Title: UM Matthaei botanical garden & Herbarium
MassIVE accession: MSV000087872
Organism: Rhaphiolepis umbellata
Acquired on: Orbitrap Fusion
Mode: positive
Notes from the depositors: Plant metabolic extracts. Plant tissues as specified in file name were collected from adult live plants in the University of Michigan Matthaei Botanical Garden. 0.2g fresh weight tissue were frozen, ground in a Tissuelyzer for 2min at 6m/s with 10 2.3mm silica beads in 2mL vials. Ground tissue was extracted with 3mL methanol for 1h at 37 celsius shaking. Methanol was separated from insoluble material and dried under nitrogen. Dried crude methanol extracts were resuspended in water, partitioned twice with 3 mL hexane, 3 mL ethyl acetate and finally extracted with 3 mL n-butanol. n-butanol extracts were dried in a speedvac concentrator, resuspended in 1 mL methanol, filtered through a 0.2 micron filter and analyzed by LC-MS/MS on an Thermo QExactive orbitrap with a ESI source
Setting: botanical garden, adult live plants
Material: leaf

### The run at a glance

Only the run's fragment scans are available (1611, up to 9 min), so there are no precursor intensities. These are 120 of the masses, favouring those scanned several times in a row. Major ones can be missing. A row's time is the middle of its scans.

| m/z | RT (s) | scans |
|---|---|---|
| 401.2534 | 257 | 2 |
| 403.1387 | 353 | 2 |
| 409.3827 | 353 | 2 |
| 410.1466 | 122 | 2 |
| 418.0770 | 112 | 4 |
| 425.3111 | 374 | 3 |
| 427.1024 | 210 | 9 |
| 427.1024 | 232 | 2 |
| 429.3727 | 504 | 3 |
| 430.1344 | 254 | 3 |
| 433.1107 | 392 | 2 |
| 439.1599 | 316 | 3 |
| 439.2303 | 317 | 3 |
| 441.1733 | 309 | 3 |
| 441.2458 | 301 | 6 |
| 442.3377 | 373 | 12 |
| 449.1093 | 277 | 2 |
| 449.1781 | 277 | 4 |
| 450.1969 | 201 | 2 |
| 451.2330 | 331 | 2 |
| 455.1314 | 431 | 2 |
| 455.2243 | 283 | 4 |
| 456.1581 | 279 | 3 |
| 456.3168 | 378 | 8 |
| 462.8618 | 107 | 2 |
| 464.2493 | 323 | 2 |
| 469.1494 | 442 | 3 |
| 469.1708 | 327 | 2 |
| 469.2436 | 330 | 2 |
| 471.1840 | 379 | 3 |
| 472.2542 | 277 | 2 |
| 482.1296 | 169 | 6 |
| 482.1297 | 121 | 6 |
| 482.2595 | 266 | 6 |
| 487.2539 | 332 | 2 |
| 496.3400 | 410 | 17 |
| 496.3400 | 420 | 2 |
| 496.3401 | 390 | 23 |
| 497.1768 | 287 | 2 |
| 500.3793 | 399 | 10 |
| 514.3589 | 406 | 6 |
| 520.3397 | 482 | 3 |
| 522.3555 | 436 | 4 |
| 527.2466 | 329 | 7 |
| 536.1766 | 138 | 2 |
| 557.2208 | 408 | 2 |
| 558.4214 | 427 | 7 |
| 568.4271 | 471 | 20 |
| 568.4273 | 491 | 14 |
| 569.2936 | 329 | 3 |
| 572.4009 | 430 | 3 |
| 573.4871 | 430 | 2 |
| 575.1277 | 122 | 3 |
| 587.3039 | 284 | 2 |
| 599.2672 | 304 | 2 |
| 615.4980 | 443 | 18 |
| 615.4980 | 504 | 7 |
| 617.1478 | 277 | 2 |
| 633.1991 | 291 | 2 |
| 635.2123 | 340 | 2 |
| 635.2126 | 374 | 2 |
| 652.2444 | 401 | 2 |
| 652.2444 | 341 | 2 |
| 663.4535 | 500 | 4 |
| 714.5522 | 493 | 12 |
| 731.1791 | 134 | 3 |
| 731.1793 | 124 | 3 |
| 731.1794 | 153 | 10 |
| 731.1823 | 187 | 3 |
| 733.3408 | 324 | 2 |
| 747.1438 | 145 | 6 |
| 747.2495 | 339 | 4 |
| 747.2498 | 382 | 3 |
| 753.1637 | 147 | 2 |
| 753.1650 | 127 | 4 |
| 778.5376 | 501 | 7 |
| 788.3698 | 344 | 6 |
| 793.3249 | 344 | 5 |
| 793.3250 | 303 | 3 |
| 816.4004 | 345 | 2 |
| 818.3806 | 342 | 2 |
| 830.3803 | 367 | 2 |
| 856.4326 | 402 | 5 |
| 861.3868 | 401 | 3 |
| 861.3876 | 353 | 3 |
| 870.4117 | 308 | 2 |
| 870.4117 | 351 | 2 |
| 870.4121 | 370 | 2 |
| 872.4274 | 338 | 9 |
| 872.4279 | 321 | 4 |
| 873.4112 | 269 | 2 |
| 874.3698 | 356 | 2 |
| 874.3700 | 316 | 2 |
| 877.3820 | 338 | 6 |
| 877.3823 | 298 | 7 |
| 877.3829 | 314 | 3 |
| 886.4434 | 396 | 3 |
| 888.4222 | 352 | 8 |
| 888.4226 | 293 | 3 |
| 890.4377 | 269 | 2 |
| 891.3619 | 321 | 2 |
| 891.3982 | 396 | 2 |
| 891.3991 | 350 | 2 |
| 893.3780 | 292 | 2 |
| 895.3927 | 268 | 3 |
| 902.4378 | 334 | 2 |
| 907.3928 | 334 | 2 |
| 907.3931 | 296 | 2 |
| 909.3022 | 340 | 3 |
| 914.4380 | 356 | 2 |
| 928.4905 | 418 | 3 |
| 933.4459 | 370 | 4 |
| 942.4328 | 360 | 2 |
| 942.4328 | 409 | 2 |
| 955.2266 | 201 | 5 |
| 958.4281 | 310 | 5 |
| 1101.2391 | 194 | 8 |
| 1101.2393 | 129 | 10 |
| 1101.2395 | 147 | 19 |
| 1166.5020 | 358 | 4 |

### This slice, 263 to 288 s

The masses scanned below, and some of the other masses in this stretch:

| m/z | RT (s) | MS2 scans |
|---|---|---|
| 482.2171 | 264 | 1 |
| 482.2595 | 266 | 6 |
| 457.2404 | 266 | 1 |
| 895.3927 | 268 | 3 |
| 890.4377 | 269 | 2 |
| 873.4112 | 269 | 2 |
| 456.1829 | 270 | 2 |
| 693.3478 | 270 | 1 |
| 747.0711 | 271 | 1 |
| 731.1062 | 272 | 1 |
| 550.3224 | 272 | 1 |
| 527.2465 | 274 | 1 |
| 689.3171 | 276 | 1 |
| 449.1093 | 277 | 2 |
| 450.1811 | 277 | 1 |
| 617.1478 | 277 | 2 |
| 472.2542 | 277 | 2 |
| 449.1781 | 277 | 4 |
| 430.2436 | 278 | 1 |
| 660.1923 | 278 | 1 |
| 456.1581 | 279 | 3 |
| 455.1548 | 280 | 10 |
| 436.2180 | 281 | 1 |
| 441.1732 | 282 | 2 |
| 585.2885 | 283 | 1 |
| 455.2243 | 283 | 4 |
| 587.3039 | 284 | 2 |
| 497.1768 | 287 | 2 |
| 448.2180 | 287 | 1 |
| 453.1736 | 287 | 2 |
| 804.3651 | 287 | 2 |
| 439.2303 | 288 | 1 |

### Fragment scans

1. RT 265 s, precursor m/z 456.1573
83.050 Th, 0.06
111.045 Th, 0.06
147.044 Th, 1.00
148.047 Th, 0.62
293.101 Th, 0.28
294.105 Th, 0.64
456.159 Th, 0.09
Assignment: Tentative composition C21H27O11+. What was isolated is the M+1 isotope of that ion. Estimated probability 0.80.

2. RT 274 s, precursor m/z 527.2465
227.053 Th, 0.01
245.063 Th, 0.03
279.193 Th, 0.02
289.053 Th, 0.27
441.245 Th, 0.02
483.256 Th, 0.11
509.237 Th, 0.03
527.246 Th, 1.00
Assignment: Likely formula C24H40O11 ([M+Na]+, ion C24H40NaO11+). Estimated probability 0.72.
Peaks: 227.053: C8H12NaO6+ | 245.063: C8H14NaO7+ | 279.193: C15H28NaO3+ | 289.053: C9H14NaO9+ | 441.245: C21H38NaO8+ | 483.256: C23H40NaO9+ | 509.237: C24H38NaO10+ | 527.246: precursor

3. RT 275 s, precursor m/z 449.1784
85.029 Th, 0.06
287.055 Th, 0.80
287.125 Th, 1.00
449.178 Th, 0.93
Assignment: Likely formula C21H30O9 ([M+Na]+, ion C21H30NaO9+). Estimated probability 0.99.
Peaks: 85.029: C4H5O2+ | 287.125: C15H20NaO4+ | 449.178: precursor

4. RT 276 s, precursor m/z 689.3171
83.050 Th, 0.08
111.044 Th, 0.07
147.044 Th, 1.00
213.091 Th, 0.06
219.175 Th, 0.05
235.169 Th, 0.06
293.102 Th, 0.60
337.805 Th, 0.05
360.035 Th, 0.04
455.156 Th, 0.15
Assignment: Tentative composition C36H49O13+. Estimated probability 0.83.
Peaks: 83.050: C5H7O+ | 111.044: C6H7O2+ | 147.044: C9H7O2+ | 213.091: C14H13O2+ | 219.175: C15H23O+ | 235.169: C15H23O2+ | 293.102: C15H17O6+ | 455.156: C21H27O11+

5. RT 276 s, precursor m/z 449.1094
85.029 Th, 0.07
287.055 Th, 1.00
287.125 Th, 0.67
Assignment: The ion is C21H21O11+. Estimated probability 0.97. Class: Flavonoids.
Peaks: 85.029: C4H5O2+ | 287.055: C15H11O6+

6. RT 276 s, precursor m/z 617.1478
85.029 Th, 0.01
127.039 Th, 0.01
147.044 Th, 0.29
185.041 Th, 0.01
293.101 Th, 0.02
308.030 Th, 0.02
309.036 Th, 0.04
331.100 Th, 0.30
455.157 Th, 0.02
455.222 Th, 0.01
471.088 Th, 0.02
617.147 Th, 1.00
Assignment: [M+Na]+ of C27H30O15; probably kaempferol-3-O-rutinoside, CC1OC(OCC2OC(Oc3c(-c4ccc(O)cc4)oc4cc(O)cc(O)c4c3=O)C(O)C(O)C2O)C(O)C(O)C1O or a near isomer. Estimated probability 0.74. Class: Flavonoids.
Candidates for C27H30O15 [M+Na]+, with the chance of each: kaempferol-3-O-rutinoside, CC1OC(OCC2OC(Oc3c(-c4ccc(O)cc4)oc4cc(O)cc(O)c4c3=O)C(O)C(O)C2O)C(O)C(O)C1O: 47% | Kaempferol-7-O-neohesperidoside, CC1OC(OC2C(Oc3c(-c4ccc(O)cc4)oc4cc(O)cc(O)c4c3=O)OC(CO)C(O)C2O)C(O)C(O)C1O: 8% | kaempfenol-3-rham(4)-gluc, CC1OC(OC2C(CO)OC(Oc3c(-c4ccc(O)cc4)oc4cc(O)cc(O)c4c3=O)C(O)C2O)C(O)C(O)C1O: 4% | other: 41%
Peaks: 85.029: C4H5O2+ | 127.039: C6H7O3+ | 147.044: C9H7O2+ | 331.100: C12H20NaO9+ | 455.157: C21H27O11+ | 617.147: precursor

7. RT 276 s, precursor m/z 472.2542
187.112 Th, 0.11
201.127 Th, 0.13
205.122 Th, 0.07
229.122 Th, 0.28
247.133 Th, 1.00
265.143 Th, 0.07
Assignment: Likely formula C23H34O9 ([M+NH4]+, ion C23H38NO9+). Estimated probability 0.97. Class: Prenol lipids.
Peaks: 187.112: C13H15O+ | 201.127: C14H17O+ | 205.122: C13H17O2+ | 229.122: C15H17O2+ | 247.133: C15H19O3+ | 265.143: C15H21O4+

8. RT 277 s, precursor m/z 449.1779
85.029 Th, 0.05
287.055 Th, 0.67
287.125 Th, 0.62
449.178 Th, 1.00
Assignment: Likely formula C21H30O9 ([M+Na]+, ion C21H30NaO9+).

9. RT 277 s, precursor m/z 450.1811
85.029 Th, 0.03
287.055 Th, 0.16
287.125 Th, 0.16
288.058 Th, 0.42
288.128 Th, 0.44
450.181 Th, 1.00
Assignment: Tentative composition C21H30NaO9+. What was isolated is the M+1 isotope of that ion.

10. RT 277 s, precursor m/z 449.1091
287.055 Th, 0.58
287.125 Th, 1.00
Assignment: The ion is C21H21O11+.

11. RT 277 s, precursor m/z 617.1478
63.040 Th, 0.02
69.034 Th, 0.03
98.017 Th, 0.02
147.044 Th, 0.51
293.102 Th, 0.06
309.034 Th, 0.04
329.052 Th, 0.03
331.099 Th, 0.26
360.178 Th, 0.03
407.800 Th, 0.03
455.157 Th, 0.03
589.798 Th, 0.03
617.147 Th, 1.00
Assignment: [M+Na]+ of C27H30O15; probably kaempferol-3-O-rutinoside, CC1OC(OCC2OC(Oc3c(-c4ccc(O)cc4)oc4cc(O)cc(O)c4c3=O)C(O)C(O)C2O)C(O)C(O)C1O or a near isomer. Estimated probability 0.72. Class: Flavonoids.
Candidates for C27H30O15 [M+Na]+, with the chance of each: kaempferol-3-O-rutinoside, CC1OC(OCC2OC(Oc3c(-c4ccc(O)cc4)oc4cc(O)cc(O)c4c3=O)C(O)C(O)C2O)C(O)C(O)C1O: 46% | Kaempferol-7-O-neohesperidoside, CC1OC(OC2C(Oc3c(-c4ccc(O)cc4)oc4cc(O)cc(O)c4c3=O)OC(CO)C(O)C2O)C(O)C(O)C1O: 8% | kaempfenol-3-rham(4)-gluc, CC1OC(OC2C(CO)OC(Oc3c(-c4ccc(O)cc4)oc4cc(O)cc(O)c4c3=O)C(O)C2O)C(O)C(O)C1O: 4% | other: 42%
Peaks: 69.034: C4H5O+ | 147.044: C9H7O2+ | 293.102: C15H17O6+ | 329.052: C13H13O10+ | 331.099: C12H20NaO9+ | 455.157: C21H27O11+ | 617.147: precursor

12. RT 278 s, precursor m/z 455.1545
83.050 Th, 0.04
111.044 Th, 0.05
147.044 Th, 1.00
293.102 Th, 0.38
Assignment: Tentative composition C21H27O11+. Estimated probability 0.86.
Candidates for C21H26O11 [M+H]+, with the chance of each: O=C(C=Cc1ccc(O)cc1)OC1C(O)C=CC(OC2OC(CO)C(O)C(O)C2O)C1O (in silico): 13% | other: 87%
Peaks: 83.050: C5H7O+ | 111.044: C6H7O2+ | 147.044: C9H7O2+ | 293.102: C15H17O6+

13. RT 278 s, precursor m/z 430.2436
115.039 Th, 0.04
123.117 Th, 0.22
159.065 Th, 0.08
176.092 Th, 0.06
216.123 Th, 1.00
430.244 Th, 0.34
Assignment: [M+H]+ of C21H35NO8, probably COC(=O)CCC(=O)OCCN1C(C)(C)CC(OC(=O)CCC(=O)OC)CC1(C)C. Estimated probability 0.77. Class: Carboxylic acids and derivatives.
Candidates for C21H35NO8 [M+H]+, with the chance of each: COC(=O)CCC(=O)OCCN1C(C)(C)CC(OC(=O)CCC(=O)OC)CC1(C)C: 77% | other: 23%
Peaks: 115.039: C5H7O3+ (piece *C(=O)CCC(=O)OC) | 123.117: C9H15+ | 159.065: C7H11O4+ (piece *CCOC(=O)CCC(=O)OC) | 176.092: C7H14NO4+ | 216.123: C10H18NO4+ | 430.244: precursor

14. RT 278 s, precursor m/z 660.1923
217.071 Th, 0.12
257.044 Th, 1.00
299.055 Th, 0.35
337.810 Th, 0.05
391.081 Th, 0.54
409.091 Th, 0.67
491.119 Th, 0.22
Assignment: Likely formula C31H30O15 ([M+NH4]+, ion C31H34NO15+). This scan alone may not settle the call. Estimated probability 0.84.
Peaks: 217.071: C9H13O6+ | 257.044: C14H9O5+ | 299.055: C16H11O6+ | 391.081: C22H15O7+ | 409.091: C22H17O8+ | 491.119: C23H23O12+

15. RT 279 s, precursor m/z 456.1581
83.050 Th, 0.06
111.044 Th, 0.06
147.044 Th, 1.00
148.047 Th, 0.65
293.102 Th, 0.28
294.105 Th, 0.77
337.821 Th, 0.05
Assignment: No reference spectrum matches. No formula scored well. Precursor loses C6H10O5 to 294.105. By mass alone: 111.044 C6H7O2+, 83.050 C5H7O+.

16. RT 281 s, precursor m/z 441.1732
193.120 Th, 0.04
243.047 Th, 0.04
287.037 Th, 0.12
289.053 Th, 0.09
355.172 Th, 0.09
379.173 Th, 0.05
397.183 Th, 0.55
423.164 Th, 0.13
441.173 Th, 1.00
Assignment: Likely formula C19H30O10 ([M+Na]+, ion C19H30NaO10+). Estimated probability 0.99.
Candidates for C19H30O10 [M+Na]+, with the chance of each: CC(C)C1=CC(OC2OC(COC(=O)CC(=O)O)C(O)C(O)C2O)C(C)(O)CC1: 12% | C=CC(C)(O)CCC=C(C)COC1OC(COC(=O)CC(=O)O)C(O)C(O)C1O (in silico): 8% | other: 80%
Peaks: 193.120: C10H18NaO2+ | 243.047: C8H12NaO7+ | 287.037: C9H12NaO9+ | 289.053: C9H14NaO9+ | 355.172: C16H28NaO7+ | 379.173: C18H28NaO7+ | 397.183: C18H30NaO8+ | 423.164: C19H28NaO9+ | 441.173: precursor

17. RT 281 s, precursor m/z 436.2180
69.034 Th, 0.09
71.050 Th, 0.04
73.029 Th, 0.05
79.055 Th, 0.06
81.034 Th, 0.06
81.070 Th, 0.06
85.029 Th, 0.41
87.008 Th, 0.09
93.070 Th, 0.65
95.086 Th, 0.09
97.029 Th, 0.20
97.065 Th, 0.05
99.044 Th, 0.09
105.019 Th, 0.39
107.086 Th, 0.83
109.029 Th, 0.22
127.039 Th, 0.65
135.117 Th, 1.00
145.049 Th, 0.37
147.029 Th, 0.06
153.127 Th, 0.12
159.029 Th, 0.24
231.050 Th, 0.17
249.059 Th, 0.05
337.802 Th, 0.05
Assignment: Elutes with scan 16, and together they fit one molecule, C19H30O10, as [M+Na]+ there and [M+NH4]+ here. So this ion is probably C19H34NO10+.
Candidates for C19H30O10 [M+NH4]+, with the chance of each: CC(C)C1=CC(OC2OC(COC(=O)CC(=O)O)C(O)C(O)C2O)C(C)(O)CC1: 11% | CC(C)C1=C(OC2OC(COC(=O)CC(=O)O)C(O)C(O)C2O)CC(C)(O)CC1: 4% | other: 85%
Peaks: 69.034: C4H5O+ | 71.050: C4H7O+ | 73.029: C3H5O2+ | 79.055: C6H7+ | 81.034: C5H5O+ | 81.070: C6H9+ | 85.029: C4H5O2+ | 87.008: C3H3O3+ | 93.070: C7H9+ | 95.086: C7H11+ | 97.029: C5H5O2+ | 97.065: C6H9O+ | 99.044: C5H7O2+ | 105.019: C3H5O4+ | 107.086: C8H11+ | 109.029: C6H5O2+ | 127.039: C6H7O3+ | 135.117: C10H15+ | 145.049: C6H9O4+ | 147.029: C5H7O5+ | 153.127: C10H17O+ | 159.029: C6H7O5+ | 231.050: C9H11O7+

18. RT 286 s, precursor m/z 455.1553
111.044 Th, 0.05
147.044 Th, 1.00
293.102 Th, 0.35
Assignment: Tentative composition C21H27O11+. Estimated probability 0.86.
Candidates for C21H26O11 [M+H]+, with the chance of each: O=C(C=Cc1ccc(O)cc1)OC1C(O)C=CC(OC2OC(CO)C(O)C(O)C2O)C1O (in silico): 13% | other: 87%
Peaks: 111.044: C6H7O2+ | 147.044: C9H7O2+ | 293.102: C15H17O6+

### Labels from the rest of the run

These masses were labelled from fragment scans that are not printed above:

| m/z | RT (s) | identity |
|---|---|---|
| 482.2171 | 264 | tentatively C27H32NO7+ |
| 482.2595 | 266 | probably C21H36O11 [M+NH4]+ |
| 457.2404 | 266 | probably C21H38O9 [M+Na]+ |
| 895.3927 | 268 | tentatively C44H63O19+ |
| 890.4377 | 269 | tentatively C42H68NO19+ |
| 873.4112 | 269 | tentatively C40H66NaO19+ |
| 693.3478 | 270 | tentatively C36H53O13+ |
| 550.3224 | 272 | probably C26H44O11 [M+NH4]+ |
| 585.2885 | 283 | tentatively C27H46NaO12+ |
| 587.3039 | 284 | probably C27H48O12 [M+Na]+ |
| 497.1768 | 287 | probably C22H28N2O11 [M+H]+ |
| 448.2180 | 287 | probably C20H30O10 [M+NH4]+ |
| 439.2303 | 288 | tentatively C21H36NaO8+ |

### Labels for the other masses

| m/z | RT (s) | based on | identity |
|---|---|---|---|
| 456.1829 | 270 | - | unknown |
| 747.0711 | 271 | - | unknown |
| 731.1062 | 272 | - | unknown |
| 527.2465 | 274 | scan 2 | probably C24H40O11 [M+Na]+ |
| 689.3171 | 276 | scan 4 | tentatively C36H49O13+ |
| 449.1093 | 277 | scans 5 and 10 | C21H21O11+ |
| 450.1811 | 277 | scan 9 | perhaps an isotope peak of C21H30NaO9+ |
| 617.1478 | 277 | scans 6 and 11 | likely kaempferol-3-O-rutinoside or an isomer, C27H30O15 [M+Na]+ |
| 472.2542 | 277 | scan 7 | probably C23H34O9 [M+NH4]+ |
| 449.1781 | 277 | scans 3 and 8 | probably C21H30O9 [M+Na]+ |
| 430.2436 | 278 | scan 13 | likely COC(=O)CCC(=O)OCCN1C(C)(C)CC(OC(=O)CCC(=O)OC)CC1(C)C, C21H35NO8 [M+H]+, usually a lab contaminant |
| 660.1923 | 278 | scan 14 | probably C31H30O15 [M+NH4]+ |
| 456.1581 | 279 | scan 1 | perhaps an isotope peak of C21H27O11+ |
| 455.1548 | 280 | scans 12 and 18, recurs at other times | tentatively C21H27O11+ (perhaps background, or a peak's tail) |
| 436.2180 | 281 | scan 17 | probably C19H30O10 [M+NH4]+ |
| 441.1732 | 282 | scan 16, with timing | probably [M+Na]+ of the molecule that gives 436.2180 (C19H30O10) |
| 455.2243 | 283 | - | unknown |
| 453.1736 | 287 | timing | probably [M+Na]+ of the molecule that gives 448.2180 (C20H30O10) |
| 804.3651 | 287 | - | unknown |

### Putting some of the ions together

- At 281 s, 2 masses probably come from one molecule, C19H30O10: 436.2180 [M+NH4]+ and 441.1732 [M+Na]+.
- At 287 s, 2 masses probably come from one molecule, C20H30O10: 448.2180 [M+NH4]+ and 453.1736 [M+Na]+.